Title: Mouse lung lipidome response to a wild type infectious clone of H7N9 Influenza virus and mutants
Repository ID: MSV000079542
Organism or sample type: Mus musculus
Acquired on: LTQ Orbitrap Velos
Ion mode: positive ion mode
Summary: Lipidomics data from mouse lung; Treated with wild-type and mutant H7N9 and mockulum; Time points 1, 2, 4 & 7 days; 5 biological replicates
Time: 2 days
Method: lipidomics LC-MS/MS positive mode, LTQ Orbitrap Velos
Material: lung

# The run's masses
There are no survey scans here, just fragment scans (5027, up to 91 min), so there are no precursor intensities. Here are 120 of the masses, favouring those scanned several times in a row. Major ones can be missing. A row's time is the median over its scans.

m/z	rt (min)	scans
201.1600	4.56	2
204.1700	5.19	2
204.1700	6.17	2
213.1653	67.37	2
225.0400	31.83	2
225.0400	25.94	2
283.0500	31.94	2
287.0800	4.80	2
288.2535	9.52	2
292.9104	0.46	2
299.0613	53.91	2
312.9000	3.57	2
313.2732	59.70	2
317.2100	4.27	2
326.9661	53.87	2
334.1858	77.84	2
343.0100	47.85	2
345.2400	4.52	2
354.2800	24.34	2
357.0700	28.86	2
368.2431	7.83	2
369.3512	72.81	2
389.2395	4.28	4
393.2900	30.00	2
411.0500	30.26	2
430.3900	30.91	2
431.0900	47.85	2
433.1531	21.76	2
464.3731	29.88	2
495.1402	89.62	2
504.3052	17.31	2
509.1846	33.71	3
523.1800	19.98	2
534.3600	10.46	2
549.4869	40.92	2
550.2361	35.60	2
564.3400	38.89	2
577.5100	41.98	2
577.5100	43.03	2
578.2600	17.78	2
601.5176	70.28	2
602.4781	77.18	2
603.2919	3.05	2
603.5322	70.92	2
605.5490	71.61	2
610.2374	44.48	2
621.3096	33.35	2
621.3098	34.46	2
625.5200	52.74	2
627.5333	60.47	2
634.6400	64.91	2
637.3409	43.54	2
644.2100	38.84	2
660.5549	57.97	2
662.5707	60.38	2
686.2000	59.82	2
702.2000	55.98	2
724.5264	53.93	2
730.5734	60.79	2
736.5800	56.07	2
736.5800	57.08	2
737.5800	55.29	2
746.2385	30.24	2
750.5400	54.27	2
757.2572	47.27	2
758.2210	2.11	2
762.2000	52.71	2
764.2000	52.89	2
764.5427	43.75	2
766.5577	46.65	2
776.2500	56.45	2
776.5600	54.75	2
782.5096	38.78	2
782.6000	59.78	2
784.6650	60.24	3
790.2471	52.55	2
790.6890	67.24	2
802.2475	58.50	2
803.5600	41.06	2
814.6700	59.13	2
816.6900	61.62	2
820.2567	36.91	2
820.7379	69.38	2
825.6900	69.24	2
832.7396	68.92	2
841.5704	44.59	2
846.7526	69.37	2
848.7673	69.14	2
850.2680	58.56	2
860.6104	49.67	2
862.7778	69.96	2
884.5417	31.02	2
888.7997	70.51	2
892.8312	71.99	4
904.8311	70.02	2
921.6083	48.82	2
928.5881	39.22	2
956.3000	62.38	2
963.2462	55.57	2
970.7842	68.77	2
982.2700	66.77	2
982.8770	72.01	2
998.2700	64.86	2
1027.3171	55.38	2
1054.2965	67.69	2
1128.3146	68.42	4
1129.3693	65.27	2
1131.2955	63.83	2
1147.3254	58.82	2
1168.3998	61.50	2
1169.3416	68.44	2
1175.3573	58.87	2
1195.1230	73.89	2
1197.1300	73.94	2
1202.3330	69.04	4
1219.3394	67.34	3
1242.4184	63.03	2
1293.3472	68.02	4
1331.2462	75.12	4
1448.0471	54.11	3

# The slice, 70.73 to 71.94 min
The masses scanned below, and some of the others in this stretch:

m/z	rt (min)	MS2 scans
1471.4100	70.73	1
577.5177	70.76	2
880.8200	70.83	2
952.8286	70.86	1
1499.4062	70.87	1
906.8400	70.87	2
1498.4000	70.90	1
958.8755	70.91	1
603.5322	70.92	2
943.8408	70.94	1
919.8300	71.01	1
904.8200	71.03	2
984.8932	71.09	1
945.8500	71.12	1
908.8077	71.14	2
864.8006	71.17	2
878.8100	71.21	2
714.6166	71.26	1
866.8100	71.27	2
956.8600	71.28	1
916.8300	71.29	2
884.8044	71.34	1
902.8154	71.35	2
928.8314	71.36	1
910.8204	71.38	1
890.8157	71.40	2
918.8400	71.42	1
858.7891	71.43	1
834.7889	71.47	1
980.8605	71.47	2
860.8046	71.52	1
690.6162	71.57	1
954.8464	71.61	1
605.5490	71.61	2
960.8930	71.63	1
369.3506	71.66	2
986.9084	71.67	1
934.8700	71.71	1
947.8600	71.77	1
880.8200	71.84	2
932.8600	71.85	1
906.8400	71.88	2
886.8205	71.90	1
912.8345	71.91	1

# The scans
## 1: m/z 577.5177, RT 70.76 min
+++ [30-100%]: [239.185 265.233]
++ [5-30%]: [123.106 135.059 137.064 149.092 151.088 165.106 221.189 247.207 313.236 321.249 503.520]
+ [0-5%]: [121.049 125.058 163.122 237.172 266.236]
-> The ion is C37H69O4+. A better scan would help confirm this.

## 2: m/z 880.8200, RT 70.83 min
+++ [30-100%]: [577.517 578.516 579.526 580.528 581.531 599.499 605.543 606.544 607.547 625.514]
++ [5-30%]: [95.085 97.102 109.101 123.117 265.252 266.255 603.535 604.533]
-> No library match. No formula scored well. Small ions: 123.117 C9H15+, 109.101 C8H13+, 97.102 C7H13+, 95.085 C7H11+.

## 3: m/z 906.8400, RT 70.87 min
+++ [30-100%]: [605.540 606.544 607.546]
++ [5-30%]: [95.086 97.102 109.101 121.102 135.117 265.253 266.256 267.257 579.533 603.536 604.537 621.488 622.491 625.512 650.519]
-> Tentative composition C57H110NO6+. What was isolated is the M+2 isotope of that ion. Estimated probability 0.68.

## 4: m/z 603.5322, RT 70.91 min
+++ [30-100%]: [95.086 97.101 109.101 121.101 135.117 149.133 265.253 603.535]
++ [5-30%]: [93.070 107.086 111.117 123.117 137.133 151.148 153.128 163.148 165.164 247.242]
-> The ion is C39H71O4+. Estimated probability 1.00. Likely class: Glycerolipids.
Peak assignments:
603.535 C39H71O4+ precursor
265.253 C18H33O+
247.242 C18H31+
165.164 C12H21+
163.148 C12H19+
153.128 C10H17O+
151.148 C11H19+
149.133 C11H17+
137.133 C10H17+
135.117 C10H15+
123.117 C9H15+
121.101 C9H13+
111.117 C8H15+
109.101 C8H13+
107.086 C8H11+
97.101 C7H13+
95.086 C7H11+
93.070 C7H9+

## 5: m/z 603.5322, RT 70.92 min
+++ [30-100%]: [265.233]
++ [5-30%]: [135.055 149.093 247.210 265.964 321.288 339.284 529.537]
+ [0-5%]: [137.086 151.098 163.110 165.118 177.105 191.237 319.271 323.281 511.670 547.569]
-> The ion is C39H71O4+. A better scan would help confirm this. Much of the strong signal is not assigned to this ion.

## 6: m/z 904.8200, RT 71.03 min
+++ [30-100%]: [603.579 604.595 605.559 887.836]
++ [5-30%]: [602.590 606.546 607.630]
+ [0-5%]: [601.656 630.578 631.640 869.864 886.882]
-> Tentative composition C57H108NO6+. What was isolated is the M+2 isotope of that ion.

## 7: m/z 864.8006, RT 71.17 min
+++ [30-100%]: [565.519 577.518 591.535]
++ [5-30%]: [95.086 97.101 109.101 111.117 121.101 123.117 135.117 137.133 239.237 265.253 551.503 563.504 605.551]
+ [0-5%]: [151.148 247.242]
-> Lipid: TG 51:1 (C54H102O6, [M+NH4]+).
Peak assignments:
605.551 C39H73O4+
591.535 C38H71O4+
577.518 C37H69O4+
565.519 C36H69O4+
563.504 C36H67O4+
551.503 C35H67O4+
265.253 C18H33O+
247.242 C18H31+
239.237 C16H31O+
151.148 C11H19+
137.133 C10H17+
135.117 C10H15+
123.117 C9H15+
121.101 C9H13+
111.117 C8H15+
109.101 C8H13+
97.101 C7H13+
95.086 C7H11+

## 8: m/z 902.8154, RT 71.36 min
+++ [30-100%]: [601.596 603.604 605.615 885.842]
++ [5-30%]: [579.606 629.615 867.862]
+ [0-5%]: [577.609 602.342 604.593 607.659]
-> The ion is C57H108NO6+. A better scan would help confirm this.

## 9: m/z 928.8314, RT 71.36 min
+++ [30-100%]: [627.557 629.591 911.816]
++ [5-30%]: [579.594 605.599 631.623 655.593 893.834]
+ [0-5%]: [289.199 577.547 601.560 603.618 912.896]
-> Tentative composition C59H110NO6+. A better scan would help confirm this.

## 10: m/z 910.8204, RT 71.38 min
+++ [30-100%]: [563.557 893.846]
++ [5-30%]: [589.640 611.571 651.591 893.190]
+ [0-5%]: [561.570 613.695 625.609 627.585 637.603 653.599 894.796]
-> Tentative composition C59H108NO5+. A better scan would help confirm this. Much of the strong signal is not assigned to this ion.

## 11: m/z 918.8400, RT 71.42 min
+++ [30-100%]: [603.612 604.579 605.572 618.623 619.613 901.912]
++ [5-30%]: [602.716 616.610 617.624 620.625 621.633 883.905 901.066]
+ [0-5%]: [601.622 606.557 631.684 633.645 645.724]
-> Tentative composition C58H110NO6+. What was isolated is the M+2 isotope of that ion.

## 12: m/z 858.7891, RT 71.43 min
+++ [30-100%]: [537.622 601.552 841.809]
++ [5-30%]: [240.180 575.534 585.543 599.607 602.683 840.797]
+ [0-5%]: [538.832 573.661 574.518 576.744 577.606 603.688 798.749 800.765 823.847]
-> Tentative composition C55H104NO5+. A better scan would help confirm this.

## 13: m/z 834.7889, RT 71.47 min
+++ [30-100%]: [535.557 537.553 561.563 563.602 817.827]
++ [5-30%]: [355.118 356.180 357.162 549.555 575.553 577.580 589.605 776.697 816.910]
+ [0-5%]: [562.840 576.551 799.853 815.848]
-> Tentative composition C53H104NO5+. A better scan would help confirm this.

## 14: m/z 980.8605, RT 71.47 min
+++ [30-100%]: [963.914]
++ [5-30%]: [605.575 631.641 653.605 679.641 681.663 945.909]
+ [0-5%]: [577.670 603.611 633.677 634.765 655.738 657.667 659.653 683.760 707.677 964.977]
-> Tentative composition C63H114NO6+. Much of the strong signal is not assigned to this ion.

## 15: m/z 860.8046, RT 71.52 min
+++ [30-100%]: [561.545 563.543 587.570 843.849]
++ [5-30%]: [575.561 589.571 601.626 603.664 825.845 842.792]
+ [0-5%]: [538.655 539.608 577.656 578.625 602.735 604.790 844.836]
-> Tentative composition C55H106NO5+. Much of the strong signal is not assigned to this ion.

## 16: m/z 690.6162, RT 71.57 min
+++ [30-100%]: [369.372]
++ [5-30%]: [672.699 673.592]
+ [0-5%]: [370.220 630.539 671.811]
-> A weak lead: CE 20:4, C47H76O2, [M+NH4]+. Estimated probability 0.52.
Peak assignments:
673.592 C47H77O2+ (NH3 lost)
369.372 C24H49O2+

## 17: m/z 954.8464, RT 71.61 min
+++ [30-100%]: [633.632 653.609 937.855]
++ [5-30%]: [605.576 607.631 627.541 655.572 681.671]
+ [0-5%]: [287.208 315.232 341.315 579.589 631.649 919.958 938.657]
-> The ion is C61H112NO6+. Estimated probability 1.00.
Peak assignments:
653.609 C41H81O5+
633.632 C46H81+

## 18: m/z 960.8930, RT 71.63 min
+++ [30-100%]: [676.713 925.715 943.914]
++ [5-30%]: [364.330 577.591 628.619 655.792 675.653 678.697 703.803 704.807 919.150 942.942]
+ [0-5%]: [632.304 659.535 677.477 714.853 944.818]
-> Tentative composition C61H118NO6+.

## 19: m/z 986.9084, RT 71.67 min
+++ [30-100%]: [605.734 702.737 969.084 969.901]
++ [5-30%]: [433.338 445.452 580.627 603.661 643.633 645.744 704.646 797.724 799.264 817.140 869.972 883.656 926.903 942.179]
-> Tentative composition C63H120NO6+.

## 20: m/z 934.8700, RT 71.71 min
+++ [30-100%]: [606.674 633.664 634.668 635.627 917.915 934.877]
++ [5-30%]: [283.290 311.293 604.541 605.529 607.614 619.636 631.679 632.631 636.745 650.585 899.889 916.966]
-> Tentative composition C59H114NO6+. What was isolated is the M+2 isotope of that ion.

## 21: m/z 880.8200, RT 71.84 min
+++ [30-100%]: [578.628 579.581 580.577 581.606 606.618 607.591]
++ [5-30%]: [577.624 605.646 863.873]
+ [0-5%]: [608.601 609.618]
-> Tentative composition C55H108NO6+. What was isolated is the M+2 isotope of that ion.

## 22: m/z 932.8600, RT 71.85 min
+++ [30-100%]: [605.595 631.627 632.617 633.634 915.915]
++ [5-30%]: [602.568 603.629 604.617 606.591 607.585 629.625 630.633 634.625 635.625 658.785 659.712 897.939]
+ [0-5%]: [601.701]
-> Tentative composition C59H114NO6+. A better scan would help confirm this.

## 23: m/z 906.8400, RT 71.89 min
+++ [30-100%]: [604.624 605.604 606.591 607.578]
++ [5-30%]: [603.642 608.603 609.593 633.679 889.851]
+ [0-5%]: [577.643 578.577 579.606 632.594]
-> Tentative composition C57H110NO6+. What was isolated is the M+2 isotope of that ion.

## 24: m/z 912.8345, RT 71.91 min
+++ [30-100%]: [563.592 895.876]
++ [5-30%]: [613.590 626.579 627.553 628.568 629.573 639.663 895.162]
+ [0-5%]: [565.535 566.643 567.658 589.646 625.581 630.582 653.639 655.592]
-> Tentative composition C59H110NO5+. A better scan would help confirm this.

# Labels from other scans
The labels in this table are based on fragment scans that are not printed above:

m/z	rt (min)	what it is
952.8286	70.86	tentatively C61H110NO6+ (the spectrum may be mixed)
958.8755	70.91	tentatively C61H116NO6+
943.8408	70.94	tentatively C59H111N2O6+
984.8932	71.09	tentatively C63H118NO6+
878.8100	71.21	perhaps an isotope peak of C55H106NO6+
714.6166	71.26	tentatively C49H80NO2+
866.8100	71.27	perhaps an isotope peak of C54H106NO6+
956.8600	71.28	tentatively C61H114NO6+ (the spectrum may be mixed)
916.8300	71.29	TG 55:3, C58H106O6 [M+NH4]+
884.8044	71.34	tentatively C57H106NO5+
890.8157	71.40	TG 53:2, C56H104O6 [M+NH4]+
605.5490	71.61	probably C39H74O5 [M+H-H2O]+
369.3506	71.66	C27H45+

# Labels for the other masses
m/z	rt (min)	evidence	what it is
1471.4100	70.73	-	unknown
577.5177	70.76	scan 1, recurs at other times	probably C37H69O4+ (perhaps background, or a peak's tail)
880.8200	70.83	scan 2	unknown
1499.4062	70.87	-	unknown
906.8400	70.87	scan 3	perhaps an isotope peak of C57H110NO6+
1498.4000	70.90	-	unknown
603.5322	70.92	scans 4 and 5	C39H71O4+
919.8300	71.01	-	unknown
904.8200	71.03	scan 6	perhaps an isotope peak of C57H108NO6+
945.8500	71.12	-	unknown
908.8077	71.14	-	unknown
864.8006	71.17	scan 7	TG 51:1, C54H102O6 [M+NH4]+
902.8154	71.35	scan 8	probably C57H108NO6+
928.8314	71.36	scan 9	tentatively C59H110NO6+
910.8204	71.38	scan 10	tentatively C59H108NO5+ (the spectrum may be mixed)
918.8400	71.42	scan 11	perhaps an isotope peak of C58H110NO6+
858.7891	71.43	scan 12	tentatively C55H104NO5+
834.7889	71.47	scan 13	tentatively C53H104NO5+
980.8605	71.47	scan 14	tentatively C63H114NO6+ (the spectrum may be mixed)
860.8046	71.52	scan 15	tentatively C55H106NO5+ (the spectrum may be mixed)
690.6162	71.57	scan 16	tentatively CE 20:4, C47H76O2 [M+NH4]+
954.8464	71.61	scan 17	C61H112NO6+
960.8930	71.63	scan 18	tentatively C61H118NO6+
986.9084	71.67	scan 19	tentatively C63H120NO6+
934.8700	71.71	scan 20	perhaps an isotope peak of C59H114NO6+
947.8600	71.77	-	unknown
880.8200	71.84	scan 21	perhaps an isotope peak of C55H108NO6+
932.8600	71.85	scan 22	tentatively C59H114NO6+
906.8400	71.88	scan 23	perhaps an isotope peak of C57H110NO6+
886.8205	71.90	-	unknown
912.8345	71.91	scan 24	tentatively C59H110NO5+